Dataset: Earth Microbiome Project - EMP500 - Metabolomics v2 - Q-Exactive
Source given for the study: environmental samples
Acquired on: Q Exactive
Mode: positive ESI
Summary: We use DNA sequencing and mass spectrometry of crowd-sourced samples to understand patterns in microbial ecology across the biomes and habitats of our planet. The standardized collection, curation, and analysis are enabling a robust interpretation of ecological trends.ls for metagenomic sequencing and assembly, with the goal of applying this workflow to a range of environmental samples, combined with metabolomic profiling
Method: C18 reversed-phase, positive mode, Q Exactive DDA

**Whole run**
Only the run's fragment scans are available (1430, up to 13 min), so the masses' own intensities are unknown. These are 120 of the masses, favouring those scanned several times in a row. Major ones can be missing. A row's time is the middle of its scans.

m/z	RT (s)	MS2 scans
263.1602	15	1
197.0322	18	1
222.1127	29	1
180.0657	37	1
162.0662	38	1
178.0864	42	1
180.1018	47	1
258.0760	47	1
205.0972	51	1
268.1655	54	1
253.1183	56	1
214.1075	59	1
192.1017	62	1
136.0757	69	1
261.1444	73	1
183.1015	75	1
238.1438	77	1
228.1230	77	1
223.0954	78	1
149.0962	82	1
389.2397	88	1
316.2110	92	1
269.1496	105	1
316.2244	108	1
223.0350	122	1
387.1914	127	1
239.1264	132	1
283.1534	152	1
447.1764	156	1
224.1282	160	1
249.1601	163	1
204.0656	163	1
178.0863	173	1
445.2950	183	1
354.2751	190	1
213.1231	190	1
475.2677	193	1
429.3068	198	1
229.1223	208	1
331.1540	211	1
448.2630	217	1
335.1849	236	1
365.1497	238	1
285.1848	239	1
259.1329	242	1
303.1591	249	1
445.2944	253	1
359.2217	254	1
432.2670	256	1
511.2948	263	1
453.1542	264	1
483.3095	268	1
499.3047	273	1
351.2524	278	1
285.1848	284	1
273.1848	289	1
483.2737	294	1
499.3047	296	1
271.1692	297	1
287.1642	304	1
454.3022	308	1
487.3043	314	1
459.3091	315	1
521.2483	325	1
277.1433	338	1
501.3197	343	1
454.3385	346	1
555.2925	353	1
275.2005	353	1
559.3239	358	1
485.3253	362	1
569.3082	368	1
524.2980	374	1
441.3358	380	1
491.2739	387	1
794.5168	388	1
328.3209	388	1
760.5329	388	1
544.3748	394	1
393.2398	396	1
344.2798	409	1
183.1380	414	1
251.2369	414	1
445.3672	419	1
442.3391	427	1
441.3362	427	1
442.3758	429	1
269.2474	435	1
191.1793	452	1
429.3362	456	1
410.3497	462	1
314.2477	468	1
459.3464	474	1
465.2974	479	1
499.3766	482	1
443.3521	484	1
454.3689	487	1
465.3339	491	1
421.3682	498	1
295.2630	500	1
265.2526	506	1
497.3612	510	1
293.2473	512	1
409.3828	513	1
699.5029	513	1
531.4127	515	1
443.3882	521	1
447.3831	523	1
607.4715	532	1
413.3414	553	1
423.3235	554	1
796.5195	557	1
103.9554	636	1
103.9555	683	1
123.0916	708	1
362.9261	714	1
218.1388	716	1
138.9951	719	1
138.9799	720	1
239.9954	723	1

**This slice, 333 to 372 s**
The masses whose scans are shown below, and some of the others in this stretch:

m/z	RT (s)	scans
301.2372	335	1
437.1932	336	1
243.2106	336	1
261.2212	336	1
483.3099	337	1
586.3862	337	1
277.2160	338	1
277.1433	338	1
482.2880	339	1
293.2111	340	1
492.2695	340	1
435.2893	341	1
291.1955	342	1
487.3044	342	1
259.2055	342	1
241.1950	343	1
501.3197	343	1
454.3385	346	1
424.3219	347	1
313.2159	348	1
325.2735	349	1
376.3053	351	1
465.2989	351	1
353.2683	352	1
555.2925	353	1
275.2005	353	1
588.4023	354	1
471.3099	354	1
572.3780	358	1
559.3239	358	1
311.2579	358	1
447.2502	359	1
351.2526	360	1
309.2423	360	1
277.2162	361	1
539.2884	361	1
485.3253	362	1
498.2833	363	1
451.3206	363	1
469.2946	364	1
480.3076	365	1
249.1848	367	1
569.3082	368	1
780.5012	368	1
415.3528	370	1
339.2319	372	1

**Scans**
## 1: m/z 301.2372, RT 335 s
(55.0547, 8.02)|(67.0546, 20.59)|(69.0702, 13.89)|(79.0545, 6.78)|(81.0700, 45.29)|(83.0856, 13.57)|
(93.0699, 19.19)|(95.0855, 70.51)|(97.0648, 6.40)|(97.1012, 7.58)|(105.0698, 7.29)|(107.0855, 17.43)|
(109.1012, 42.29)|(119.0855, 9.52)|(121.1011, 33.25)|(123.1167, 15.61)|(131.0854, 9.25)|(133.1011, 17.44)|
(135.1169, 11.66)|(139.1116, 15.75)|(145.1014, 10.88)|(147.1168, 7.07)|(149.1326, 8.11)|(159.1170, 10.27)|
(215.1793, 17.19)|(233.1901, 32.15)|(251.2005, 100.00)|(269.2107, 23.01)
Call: Likely formula C17H32O4 ([M+H]+, ion C17H33O4+). Confidence 0.98. Class: Fatty Acyls.
Ranked candidates for C17H32O4 [M+H]+: 0.49 methyl 16-hydroxy-9-oxohexadecanoate, COC(=O)CCCCCCCC(=O)CCCCCCCO | 0.05 methyl 16-hydroxy-8-oxohexadecanoate, COC(=O)CCCCCCC(=O)CCCCCCCCO | 0.46 something else
Peak assignments: m/z 269.2107 C16H29O3+ loss of CH4O | m/z 251.2005 C16H27O2+ | m/z 233.1901 C16H25O+ | m/z 215.1793 C16H23+ | m/z 149.1326 C11H17+ | m/z 139.1116 C9H15O+ loss of C8H18O3 | m/z 131.0854 C10H11+ | m/z 119.0855 C9H11+ | m/z 109.1012 C8H13+ loss of C9H20O4 | m/z 107.0855 C8H11+ | m/z 105.0698 C8H9+ | m/z 97.1012 C7H13+ | m/z 97.0648 C6H9O+ | m/z 95.0855 C7H11+ | m/z 93.0699 C7H9+ | m/z 83.0856 C6H11+ | m/z 81.0700 C6H9+ | m/z 79.0545 C6H7+ | m/z 69.0702 C5H9+ | m/z 67.0546 C5H7+ | m/z 55.0547 C4H7+

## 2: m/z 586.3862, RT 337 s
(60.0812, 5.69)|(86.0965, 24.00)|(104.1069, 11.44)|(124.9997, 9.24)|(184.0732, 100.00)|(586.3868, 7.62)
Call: Lipid: LPC 23:4 (C31H56NO7P, [M+H]+).
Peak assignments: m/z 586.3868 C31H57NO7P+ (precursor) | m/z 184.0732 C5H15NO4P+ | m/z 124.9997 C2H6O4P+ | m/z 104.1069 C5H14NO+ | m/z 86.0965 C5H12N+ | m/z 60.0812 C3H10N+

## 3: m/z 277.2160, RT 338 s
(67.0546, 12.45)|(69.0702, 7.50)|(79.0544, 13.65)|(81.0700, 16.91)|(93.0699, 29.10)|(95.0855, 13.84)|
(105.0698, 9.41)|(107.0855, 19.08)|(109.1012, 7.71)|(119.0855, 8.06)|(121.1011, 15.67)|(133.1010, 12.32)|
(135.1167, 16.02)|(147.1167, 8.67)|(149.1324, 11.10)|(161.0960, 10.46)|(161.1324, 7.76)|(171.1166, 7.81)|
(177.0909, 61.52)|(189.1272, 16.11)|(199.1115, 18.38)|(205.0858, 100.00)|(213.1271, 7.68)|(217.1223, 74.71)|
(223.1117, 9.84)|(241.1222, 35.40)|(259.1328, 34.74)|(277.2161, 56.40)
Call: Composition C18H29O2+; not identified further.

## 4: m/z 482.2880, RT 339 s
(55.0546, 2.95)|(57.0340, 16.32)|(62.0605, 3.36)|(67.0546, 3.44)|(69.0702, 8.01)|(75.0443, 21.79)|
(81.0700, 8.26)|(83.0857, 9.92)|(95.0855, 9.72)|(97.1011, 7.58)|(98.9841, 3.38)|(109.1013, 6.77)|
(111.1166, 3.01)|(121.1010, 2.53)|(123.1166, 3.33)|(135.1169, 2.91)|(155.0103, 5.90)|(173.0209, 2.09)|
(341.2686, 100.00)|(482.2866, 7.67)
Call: Composition C22H45NO8P+; not identified further. Confidence 1.00. Class: Glycerophospholipids.
Peak assignments: m/z 482.2866 C22H45NO8P+ (precursor) | m/z 341.2686 C20H37O4+ loss of C2H8NO4P | m/z 155.0103 C3H8O5P+ | m/z 109.1013 C8H13+ | m/z 97.1011 C7H13+ | m/z 95.0855 C7H11+ | m/z 83.0857 C6H11+ | m/z 81.0700 C6H9+ | m/z 75.0443 C3H7O2+ | m/z 69.0702 C5H9+ | m/z 57.0340 C3H5O+

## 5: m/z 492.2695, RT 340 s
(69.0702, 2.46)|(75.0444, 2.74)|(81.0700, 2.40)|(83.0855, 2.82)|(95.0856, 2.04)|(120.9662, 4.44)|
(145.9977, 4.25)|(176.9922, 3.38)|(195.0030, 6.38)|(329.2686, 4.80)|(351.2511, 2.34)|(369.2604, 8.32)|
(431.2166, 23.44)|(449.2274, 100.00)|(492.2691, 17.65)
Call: Tentatively the lipid LPE 16:0;O (C21H44NO8P, [M+Na]+). Confidence 0.82.
Peak assignments: m/z 492.2691 C21H44NNaO8P+ (precursor) | m/z 449.2274 C19H39NaO8P+ loss of C2H5N | m/z 431.2166 C19H37NaO7P+ loss of C2H7NO | m/z 369.2604 C19H38NaO5+ loss of C2H6NO3P | m/z 329.2686 C19H37O4+ loss of C2H7NNaO4P | m/z 195.0030 C3H9NaO6P+ | m/z 145.9977 C2H6NNaO3P+

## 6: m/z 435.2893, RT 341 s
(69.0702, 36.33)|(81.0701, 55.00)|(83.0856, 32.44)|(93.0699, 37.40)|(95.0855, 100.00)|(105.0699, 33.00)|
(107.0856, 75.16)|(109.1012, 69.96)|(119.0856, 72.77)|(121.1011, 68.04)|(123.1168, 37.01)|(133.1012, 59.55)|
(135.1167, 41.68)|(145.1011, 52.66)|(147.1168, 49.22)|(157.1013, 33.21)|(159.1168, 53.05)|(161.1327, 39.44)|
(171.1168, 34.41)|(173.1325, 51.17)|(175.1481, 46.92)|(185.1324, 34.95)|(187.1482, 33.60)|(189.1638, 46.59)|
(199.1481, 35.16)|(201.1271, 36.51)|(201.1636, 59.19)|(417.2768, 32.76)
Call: Composition C29H39O3+; not identified further. Confidence 0.97.
Peak assignments: m/z 201.1636 C15H21+ | m/z 201.1271 C14H17O+ | m/z 199.1481 C15H19+ | m/z 189.1638 C14H21+ | m/z 187.1482 C14H19+ | m/z 185.1324 C14H17+ | m/z 175.1481 C13H19+ | m/z 171.1168 C13H15+ | m/z 157.1013 C12H13+ | m/z 119.0856 C9H11+ | m/z 109.1012 C8H13+ | m/z 107.0856 C8H11+ | m/z 105.0699 C8H9+ | m/z 95.0855 C7H11+ | m/z 93.0699 C7H9+ | m/z 83.0856 C6H11+ | m/z 81.0701 C6H9+ | m/z 69.0702 C5H9+

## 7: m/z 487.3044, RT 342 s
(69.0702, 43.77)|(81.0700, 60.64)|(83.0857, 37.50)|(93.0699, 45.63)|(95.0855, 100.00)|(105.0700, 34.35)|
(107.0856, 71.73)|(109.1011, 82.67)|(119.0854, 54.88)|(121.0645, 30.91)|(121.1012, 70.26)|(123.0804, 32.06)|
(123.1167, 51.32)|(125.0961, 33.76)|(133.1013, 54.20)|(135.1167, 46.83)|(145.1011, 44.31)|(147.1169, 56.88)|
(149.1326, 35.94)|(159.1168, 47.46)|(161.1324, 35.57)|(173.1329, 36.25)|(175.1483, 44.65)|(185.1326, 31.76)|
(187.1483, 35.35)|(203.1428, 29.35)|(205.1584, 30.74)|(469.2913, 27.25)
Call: Best ion formula, uncertain: C29H43O6+. Confidence 0.74.
Peak assignments: m/z 205.1584 C14H21O+ | m/z 203.1428 C14H19O+ | m/z 187.1483 C14H19+ | m/z 185.1326 C14H17+ | m/z 175.1483 C13H19+ | m/z 149.1326 C11H17+ | m/z 125.0961 C8H13O+ | m/z 123.0804 C8H11O+ | m/z 121.0645 C8H9O+ | m/z 119.0854 C9H11+ | m/z 109.1011 C8H13+ | m/z 107.0856 C8H11+ | m/z 105.0700 C8H9+ | m/z 95.0855 C7H11+ | m/z 93.0699 C7H9+ | m/z 83.0857 C6H11+ | m/z 81.0700 C6H9+ | m/z 69.0702 C5H9+

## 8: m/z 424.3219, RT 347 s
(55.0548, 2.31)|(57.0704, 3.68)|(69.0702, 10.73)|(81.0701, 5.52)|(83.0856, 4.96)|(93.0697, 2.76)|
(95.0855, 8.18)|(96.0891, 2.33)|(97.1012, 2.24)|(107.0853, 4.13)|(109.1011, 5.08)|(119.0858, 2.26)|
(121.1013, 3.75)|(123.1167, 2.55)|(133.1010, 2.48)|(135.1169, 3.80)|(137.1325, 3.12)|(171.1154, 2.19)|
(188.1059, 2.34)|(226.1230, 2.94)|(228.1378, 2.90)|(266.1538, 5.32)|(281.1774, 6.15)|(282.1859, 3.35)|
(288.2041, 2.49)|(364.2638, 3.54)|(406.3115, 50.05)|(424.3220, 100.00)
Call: Likely formula C28H41NO2 ([M+H]+, ion C28H42NO2+). Confidence 0.74.
Peak assignments: m/z 424.3220 C28H42NO2+ (precursor) | m/z 406.3115 C28H40NO+ loss of H2O | m/z 364.2638 C25H34NO+ loss of C3H8O | m/z 282.1859 C19H24NO+ loss of C9H18O | m/z 281.1774 C19H23NO+• | m/z 266.1538 C18H20NO+ loss of C10H22O | m/z 228.1378 C15H18NO+ loss of C13H24O | m/z 226.1230 C15H16NO+ loss of C13H26O | m/z 137.1325 C10H17+ | m/z 119.0858 C9H11+ | m/z 109.1011 C8H13+ | m/z 107.0853 C8H11+ | m/z 97.1012 C7H13+ | m/z 95.0855 C7H11+ | m/z 93.0697 C7H9+ | m/z 83.0856 C6H11+ | m/z 81.0701 C6H9+ | m/z 69.0702 C5H9+ | m/z 57.0704 C4H9+ | m/z 55.0548 C4H7+

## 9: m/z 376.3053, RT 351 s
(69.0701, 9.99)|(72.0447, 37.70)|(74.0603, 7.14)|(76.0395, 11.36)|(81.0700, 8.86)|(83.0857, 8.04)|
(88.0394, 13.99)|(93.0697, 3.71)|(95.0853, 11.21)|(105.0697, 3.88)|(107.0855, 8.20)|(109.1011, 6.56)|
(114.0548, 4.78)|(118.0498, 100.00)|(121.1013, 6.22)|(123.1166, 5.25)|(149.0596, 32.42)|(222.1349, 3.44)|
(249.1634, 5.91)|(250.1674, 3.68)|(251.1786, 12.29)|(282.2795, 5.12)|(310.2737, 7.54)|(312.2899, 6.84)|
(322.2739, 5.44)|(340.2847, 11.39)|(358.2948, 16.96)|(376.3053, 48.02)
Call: Likely formula C20H41NO5 ([M+H]+, ion C20H42NO5+). Confidence 0.95. Class: Carboxylic acids and derivatives.
Ranked candidates for C20H41NO5 [M+H]+: 0.19 CCCCCCCCCCCCCCC(O)C(O)C(CO)NCC(=O)O (in silico) | 0.81 something else
Peak assignments: m/z 376.3053 C20H42NO5+ (precursor) | m/z 358.2948 C20H40NO4+ loss of H2O | m/z 340.2847 C20H38NO3+ loss of 2 H2O | m/z 322.2739 C20H36NO2+ loss of 3 H2O | m/z 312.2899 C19H38NO2+ loss of CH2O2 + H2O | m/z 310.2737 C19H36NO2+ | m/z 282.2795 C18H36NO+ loss of C2H6O4 | m/z 149.0596 C9H9O2+ | m/z 118.0498 C4H8NO3+ | m/z 114.0548 C5H8NO2+ | m/z 109.1011 C8H13+ | m/z 107.0855 C8H11+ | m/z 95.0853 C7H11+ | m/z 88.0394 C3H6NO2+ | m/z 83.0857 C6H11+ | m/z 81.0700 C6H9+ | m/z 76.0395 C2H6NO2+ | m/z 74.0603 C3H8NO+ | m/z 72.0447 C3H6NO+ | m/z 69.0701 C5H9+

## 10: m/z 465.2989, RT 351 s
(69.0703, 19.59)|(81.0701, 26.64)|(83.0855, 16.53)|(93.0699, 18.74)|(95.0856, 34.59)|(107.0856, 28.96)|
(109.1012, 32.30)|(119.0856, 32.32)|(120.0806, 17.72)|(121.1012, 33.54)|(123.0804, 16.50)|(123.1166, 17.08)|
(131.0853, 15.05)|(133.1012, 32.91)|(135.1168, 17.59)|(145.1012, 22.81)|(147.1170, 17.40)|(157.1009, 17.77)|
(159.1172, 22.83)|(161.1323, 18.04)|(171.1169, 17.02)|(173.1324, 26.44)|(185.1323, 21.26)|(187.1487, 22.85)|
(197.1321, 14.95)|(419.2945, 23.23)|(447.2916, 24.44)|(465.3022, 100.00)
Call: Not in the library, but it fragments like a known compound (CC1(C(=O)O)CCC2(C)CCC3(C)C(=C2C1)CC(=O)C1C2(C)CCC(=O)C(C)(C)C2CCC13C) offset by -4.0313 = -H4. (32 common, 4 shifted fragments) Likely C30H40O4, observed as [M+H]+. Reads as four fewer hydrogens (two more double bonds or rings). The scaffold is a hypothesis.
Peak assignments: m/z 465.3022 C30H41O4+ (precursor) | m/z 419.2945 C29H39O2+ loss of CH2O2 | m/z 197.1321 C15H17+ | m/z 187.1487 C14H19+ | m/z 185.1323 C14H17+ | m/z 171.1169 C13H15+ | m/z 157.1009 C12H13+ | m/z 131.0853 C10H11+ | m/z 123.0804 C8H11O+ | m/z 119.0856 C9H11+ | m/z 109.1012 C8H13+ | m/z 107.0856 C8H11+ | m/z 95.0856 C7H11+ | m/z 93.0699 C7H9+ | m/z 81.0701 C6H9+ | m/z 69.0703 C5H9+

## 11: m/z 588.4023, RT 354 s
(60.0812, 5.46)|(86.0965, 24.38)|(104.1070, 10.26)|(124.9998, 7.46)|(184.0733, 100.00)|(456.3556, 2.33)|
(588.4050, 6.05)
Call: Level 3: LPC 23:3 | C31H58NO7P | [M+H]+.
Peak assignments: m/z 588.4050 C31H59NO7P+ (precursor) | m/z 184.0733 C5H15NO4P+ | m/z 124.9998 C2H6O4P+ | m/z 104.1070 C5H14NO+ | m/z 86.0965 C5H12N+ | m/z 60.0812 C3H10N+

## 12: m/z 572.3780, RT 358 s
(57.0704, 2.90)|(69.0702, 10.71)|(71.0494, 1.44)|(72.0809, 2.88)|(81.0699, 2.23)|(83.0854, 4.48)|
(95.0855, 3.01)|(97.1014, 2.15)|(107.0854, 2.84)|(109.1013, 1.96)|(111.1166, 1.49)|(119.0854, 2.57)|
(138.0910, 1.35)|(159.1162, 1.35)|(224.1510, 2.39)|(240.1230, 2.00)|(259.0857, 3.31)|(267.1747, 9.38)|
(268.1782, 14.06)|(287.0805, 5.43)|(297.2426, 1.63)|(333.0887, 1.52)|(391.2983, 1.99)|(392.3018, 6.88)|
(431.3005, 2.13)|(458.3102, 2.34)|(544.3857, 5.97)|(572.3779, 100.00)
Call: Small ions: 138.0910 C8H12NO+, 119.0854 C9H11+, 111.1166 C8H15+, 109.1013 C8H13+, 107.0854 C8H11+, 97.1014 C7H13+, 95.0855 C7H11+, 83.0854 C6H11+, 81.0699 C6H9+, 72.0809 C4H10N+, 71.0494 C4H7O+, 69.0702 C5H9+, 57.0704 C4H9+. No confident formula. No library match.

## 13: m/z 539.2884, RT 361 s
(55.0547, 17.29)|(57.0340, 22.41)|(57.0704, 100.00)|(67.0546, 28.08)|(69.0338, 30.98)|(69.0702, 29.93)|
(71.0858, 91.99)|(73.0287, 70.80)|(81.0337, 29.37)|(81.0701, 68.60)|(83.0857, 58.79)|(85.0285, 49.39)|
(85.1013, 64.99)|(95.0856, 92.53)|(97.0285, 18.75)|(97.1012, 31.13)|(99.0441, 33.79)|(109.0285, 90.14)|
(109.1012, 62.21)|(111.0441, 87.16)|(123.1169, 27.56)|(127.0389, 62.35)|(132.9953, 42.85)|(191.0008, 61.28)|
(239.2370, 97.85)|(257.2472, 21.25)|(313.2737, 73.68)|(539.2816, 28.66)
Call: Best ion formula, uncertain: C25H47O10S+. Another ion of the same compound would help confirm this. Confidence 0.81.
Peak assignments: m/z 313.2737 C19H37O3+ | m/z 257.2472 C16H33O2+ | m/z 239.2370 C16H31O+ | m/z 191.0008 C6H7O5S+ | m/z 132.9953 C4H5O3S+ | m/z 127.0389 C6H7O3+ | m/z 111.0441 C6H7O2+ | m/z 109.1012 C8H13+ | m/z 109.0285 C6H5O2+ | m/z 99.0441 C5H7O2+ | m/z 97.1012 C7H13+ | m/z 97.0285 C5H5O2+ | m/z 95.0856 C7H11+ | m/z 85.1013 C6H13+ | m/z 85.0285 C4H5O2+ | m/z 83.0857 C6H11+ | m/z 81.0701 C6H9+ | m/z 81.0337 C5H5O+ | m/z 73.0287 C3H5O2+ | m/z 71.0858 C5H11+ | m/z 69.0702 C5H9+ | m/z 69.0338 C4H5O+ | m/z 67.0546 C5H7+ | m/z 57.0704 C4H9+ | m/z 57.0340 C3H5O+ | m/z 55.0547 C4H7+

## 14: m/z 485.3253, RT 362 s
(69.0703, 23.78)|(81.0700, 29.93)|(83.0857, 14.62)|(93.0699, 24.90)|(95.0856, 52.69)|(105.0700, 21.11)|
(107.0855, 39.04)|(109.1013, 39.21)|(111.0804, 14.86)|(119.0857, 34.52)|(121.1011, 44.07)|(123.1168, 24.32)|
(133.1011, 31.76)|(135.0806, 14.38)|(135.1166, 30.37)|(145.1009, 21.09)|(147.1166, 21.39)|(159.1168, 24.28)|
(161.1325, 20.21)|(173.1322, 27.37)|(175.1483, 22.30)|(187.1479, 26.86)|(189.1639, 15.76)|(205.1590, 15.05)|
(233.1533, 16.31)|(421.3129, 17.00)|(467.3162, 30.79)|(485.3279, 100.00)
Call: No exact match. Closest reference: a known compound, CC1(C(=O)O)CCC2(C)CCC3(C)C(=C2C1)CC(=O)C1C2(C)CCC(=O)C(C)(C)C2CCC13C ([M+H]+ 469.3312), shifted by +15.9949 (+O). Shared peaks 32, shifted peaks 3. That gives C30H44O5 ([M+H]+). Most simply an extra oxygen (hydroxylated or oxidized form), position undetermined. The scaffold is a hypothesis.
Peak assignments: m/z 485.3279 C30H45O5+ (precursor) | m/z 467.3162 C30H43O4+ loss of H2O | m/z 233.1533 C15H21O2+ | m/z 205.1590 C14H21O+ | m/z 189.1639 C14H21+ | m/z 187.1479 C14H19+ | m/z 175.1483 C13H19+ | m/z 135.0806 C9H11O+ | m/z 119.0857 C9H11+ | m/z 111.0804 C7H11O+ | m/z 109.1013 C8H13+ | m/z 107.0855 C8H11+ | m/z 105.0700 C8H9+ | m/z 95.0856 C7H11+ | m/z 93.0699 C7H9+ | m/z 81.0700 C6H9+ | m/z 69.0703 C5H9+

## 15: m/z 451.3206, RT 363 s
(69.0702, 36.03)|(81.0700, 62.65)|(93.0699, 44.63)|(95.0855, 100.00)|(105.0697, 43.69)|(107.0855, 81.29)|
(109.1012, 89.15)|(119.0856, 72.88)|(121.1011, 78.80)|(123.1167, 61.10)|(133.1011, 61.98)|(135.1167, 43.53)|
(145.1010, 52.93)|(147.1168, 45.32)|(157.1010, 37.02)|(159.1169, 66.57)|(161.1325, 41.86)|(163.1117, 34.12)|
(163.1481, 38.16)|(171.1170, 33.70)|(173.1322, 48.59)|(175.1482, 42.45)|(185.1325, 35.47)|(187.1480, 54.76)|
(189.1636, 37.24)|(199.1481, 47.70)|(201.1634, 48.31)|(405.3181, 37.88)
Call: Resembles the [M+H-H2O]+ spectrum of enoxolone (CC1(C(=O)O)CCC2(C)CCC3(C)C(=CC(=O)C4C5(C)CCC(O)C(C)(C)C5CCC43C)C2C1, m/z 453.3363); the precursor differs by -H2. 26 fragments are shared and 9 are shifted. Ion formula C30H43O3+. The link is tentative.
Peak assignments: m/z 201.1634 C15H21+ | m/z 199.1481 C15H19+ | m/z 189.1636 C14H21+ | m/z 187.1480 C14H19+ | m/z 185.1325 C14H17+ | m/z 175.1482 C13H19+ | m/z 171.1170 C13H15+ | m/z 163.1481 C12H19+ | m/z 163.1117 C11H15O+ | m/z 157.1010 C12H13+ | m/z 119.0856 C9H11+ | m/z 109.1012 C8H13+ | m/z 107.0855 C8H11+ | m/z 105.0697 C8H9+ | m/z 95.0855 C7H11+ | m/z 93.0699 C7H9+ | m/z 81.0700 C6H9+ | m/z 69.0702 C5H9+

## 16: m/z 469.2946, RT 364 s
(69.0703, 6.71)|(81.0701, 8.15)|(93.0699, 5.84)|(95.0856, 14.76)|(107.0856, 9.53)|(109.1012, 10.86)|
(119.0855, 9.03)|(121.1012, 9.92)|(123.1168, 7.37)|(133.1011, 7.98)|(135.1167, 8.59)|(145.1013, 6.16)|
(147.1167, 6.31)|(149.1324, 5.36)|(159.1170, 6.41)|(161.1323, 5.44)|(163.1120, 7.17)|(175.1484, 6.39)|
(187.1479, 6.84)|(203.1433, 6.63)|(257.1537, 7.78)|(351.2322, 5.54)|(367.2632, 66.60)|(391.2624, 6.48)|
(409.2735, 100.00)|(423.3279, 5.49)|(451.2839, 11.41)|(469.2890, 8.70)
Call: Composition C29H41O5+; not identified further. Confidence 0.99.
Peak assignments: m/z 451.2839 C29H39O4+ loss of H2O | m/z 409.2735 C27H37O3+ loss of C2H4O2 | m/z 391.2624 C27H35O2+ loss of C2H6O3 | m/z 367.2632 C25H35O2+ loss of C4H6O3 | m/z 351.2322 C24H31O2+ loss of C5H10O3 | m/z 257.1537 C17H21O2+ | m/z 203.1433 C14H19O+ | m/z 187.1479 C14H19+ | m/z 175.1484 C13H19+ | m/z 163.1120 C11H15O+ | m/z 149.1324 C11H17+ | m/z 119.0855 C9H11+ | m/z 109.1012 C8H13+ | m/z 107.0856 C8H11+ | m/z 95.0856 C7H11+ | m/z 93.0699 C7H9+ | m/z 81.0701 C6H9+ | m/z 69.0703 C5H9+

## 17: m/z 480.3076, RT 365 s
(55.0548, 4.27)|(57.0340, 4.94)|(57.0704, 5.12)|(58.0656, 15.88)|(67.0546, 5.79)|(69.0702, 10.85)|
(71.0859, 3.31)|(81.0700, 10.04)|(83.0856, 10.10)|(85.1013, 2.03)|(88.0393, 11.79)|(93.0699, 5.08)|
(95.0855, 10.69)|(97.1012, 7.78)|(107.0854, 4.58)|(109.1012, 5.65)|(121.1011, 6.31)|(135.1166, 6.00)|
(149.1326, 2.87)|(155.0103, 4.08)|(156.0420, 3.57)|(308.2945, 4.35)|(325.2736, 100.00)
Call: Likely formula C23H46NO7P ([M+H]+, ion C23H47NO7P+). Confidence 0.98. Class: Glycerophospholipids.
Ranked candidates for C23H46NO7P [M+H]+: 0.11 CCCCCCCC=CCCCCCCCC(=O)OCC(O)COP(=O)(O)OCCNC (in silico) | 0.03 CCCCCCC1CC1CCCCCCCC(=O)OCC(O)COP(=O)(O)OCCNC (in silico) | 0.86 something else
Peak assignments: m/z 325.2736 C20H37O3+ loss of C3H10NO4P | m/z 308.2945 C20H38NO+ loss of C3H9O6P | m/z 155.0103 C3H8O5P+ | m/z 109.1012 C8H13+ | m/z 107.0854 C8H11+ | m/z 97.1012 C7H13+ | m/z 95.0855 C7H11+ | m/z 93.0699 C7H9+ | m/z 88.0393 C3H6NO2+ | m/z 83.0856 C6H11+ | m/z 81.0700 C6H9+ | m/z 69.0702 C5H9+ | m/z 67.0546 C5H7+ | m/z 58.0656 C3H8N+ | m/z 57.0704 C4H9+ | m/z 57.0340 C3H5O+ | m/z 55.0548 C4H7+

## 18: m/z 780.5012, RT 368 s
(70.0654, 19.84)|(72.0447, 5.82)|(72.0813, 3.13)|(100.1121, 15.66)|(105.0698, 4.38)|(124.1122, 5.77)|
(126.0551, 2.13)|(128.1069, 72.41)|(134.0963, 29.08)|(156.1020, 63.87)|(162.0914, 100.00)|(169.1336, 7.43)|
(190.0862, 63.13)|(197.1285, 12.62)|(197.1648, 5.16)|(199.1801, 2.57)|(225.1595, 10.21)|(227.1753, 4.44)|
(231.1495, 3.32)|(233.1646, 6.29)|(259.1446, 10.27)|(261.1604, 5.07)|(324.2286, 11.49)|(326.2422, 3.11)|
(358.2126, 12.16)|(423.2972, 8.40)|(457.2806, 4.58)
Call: Best ion formula, uncertain: C42H66N7O7+. Confidence 0.55. Class: Carboxylic acids and derivatives.
Ranked candidates for C42H62N6O7 [M+NH4]+: 0.10 CC(C)CC1C(=O)NC(CCCCNC(=O)OC(C)(C)C)C(=O)NC(Cc2ccccc2)C(=O)N(C)C(Cc2ccccc2)C(=O)NC(C(C)C)C(=O)N1C | 0.90 something else
Peak assignments: m/z 457.2806 C25H37N4O4+ | m/z 423.2972 C22H39N4O4+ | m/z 358.2126 C20H28N3O3+ | m/z 324.2286 C17H30N3O3+ | m/z 261.1604 C15H21N2O2+ | m/z 259.1446 C15H19N2O2+ | m/z 233.1646 C14H21N2O+ | m/z 227.1753 C12H23N2O2+ | m/z 225.1595 C12H21N2O2+ | m/z 197.1648 C11H21N2O+ | m/z 197.1285 C10H17N2O2+ | m/z 190.0862 C11H12NO2+ | m/z 169.1336 C9H17N2O+ | m/z 162.0914 C10H12NO+ | m/z 156.1020 C8H14NO2+ | m/z 134.0963 C9H12N+ | m/z 128.1069 C7H14NO+ | m/z 124.1122 C8H14N+ | m/z 105.0698 C8H9+ | m/z 100.1121 C6H14N+ | m/z 72.0447 C3H6NO+ | m/z 70.0654 C4H8N+

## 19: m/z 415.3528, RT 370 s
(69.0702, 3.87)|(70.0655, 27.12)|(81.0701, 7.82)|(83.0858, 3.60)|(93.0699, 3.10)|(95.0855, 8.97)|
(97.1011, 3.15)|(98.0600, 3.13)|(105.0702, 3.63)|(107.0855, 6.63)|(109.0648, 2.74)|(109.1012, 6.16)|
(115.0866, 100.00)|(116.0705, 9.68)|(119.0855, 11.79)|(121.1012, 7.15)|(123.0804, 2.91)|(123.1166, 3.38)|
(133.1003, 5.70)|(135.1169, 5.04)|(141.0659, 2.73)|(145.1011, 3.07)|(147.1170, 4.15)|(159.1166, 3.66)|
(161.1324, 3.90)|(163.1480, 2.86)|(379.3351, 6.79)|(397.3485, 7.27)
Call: Likely formula C23H46N2O4 ([M+H]+, ion C23H47N2O4+). Confidence 0.97. Class: Carboxylic acids and derivatives.
Peak assignments: m/z 119.0855 C9H11+ | m/z 116.0705 C5H10NO2+ | m/z 115.0866 C5H11N2O+ | m/z 109.1012 C8H13+ | m/z 107.0855 C8H11+ | m/z 95.0855 C7H11+ | m/z 81.0701 C6H9+ | m/z 70.0655 C4H8N+

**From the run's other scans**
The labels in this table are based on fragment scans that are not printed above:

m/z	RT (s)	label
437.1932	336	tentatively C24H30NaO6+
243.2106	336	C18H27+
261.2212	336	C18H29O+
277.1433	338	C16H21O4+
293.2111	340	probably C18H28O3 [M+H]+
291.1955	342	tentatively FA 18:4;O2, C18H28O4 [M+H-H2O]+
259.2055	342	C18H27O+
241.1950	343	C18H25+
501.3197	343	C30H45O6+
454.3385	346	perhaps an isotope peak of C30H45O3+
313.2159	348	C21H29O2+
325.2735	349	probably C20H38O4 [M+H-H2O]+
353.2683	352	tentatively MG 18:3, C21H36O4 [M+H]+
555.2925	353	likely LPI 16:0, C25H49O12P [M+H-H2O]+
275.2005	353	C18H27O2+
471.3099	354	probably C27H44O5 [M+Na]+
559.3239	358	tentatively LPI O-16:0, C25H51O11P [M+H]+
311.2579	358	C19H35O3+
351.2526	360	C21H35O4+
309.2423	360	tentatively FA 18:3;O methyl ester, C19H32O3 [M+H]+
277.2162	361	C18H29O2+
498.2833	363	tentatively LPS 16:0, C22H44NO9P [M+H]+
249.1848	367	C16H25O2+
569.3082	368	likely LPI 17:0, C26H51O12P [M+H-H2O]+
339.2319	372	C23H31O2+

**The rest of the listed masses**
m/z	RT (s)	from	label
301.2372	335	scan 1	probably C17H32O4 [M+H]+
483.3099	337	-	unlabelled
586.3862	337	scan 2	LPC 23:4, C31H56NO7P [M+H]+
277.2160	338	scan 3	probably C18H29O2+
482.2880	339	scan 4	C22H45NO8P+
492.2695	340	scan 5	tentatively LPE 16:0;O, C21H44NO8P [M+Na]+
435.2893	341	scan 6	C29H39O3+
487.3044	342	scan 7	tentatively C29H43O6+
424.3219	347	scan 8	probably C28H41NO2 [M+H]+
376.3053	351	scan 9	probably C20H41NO5 [M+H]+
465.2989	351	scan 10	probably C30H40O4 [M+H]+
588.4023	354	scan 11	LPC 23:3, C31H58NO7P [M+H]+
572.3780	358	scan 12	unlabelled
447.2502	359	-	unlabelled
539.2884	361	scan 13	tentatively C25H47O10S+
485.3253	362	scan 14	probably C30H44O5 [M+H]+
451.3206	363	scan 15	C30H43O3+
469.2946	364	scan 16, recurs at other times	C29H41O5+ (perhaps background, or a peak's tail)
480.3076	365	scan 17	probably C23H46NO7P [M+H]+
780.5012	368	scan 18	tentatively C42H66N7O7+
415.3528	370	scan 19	probably C23H46N2O4 [M+H]+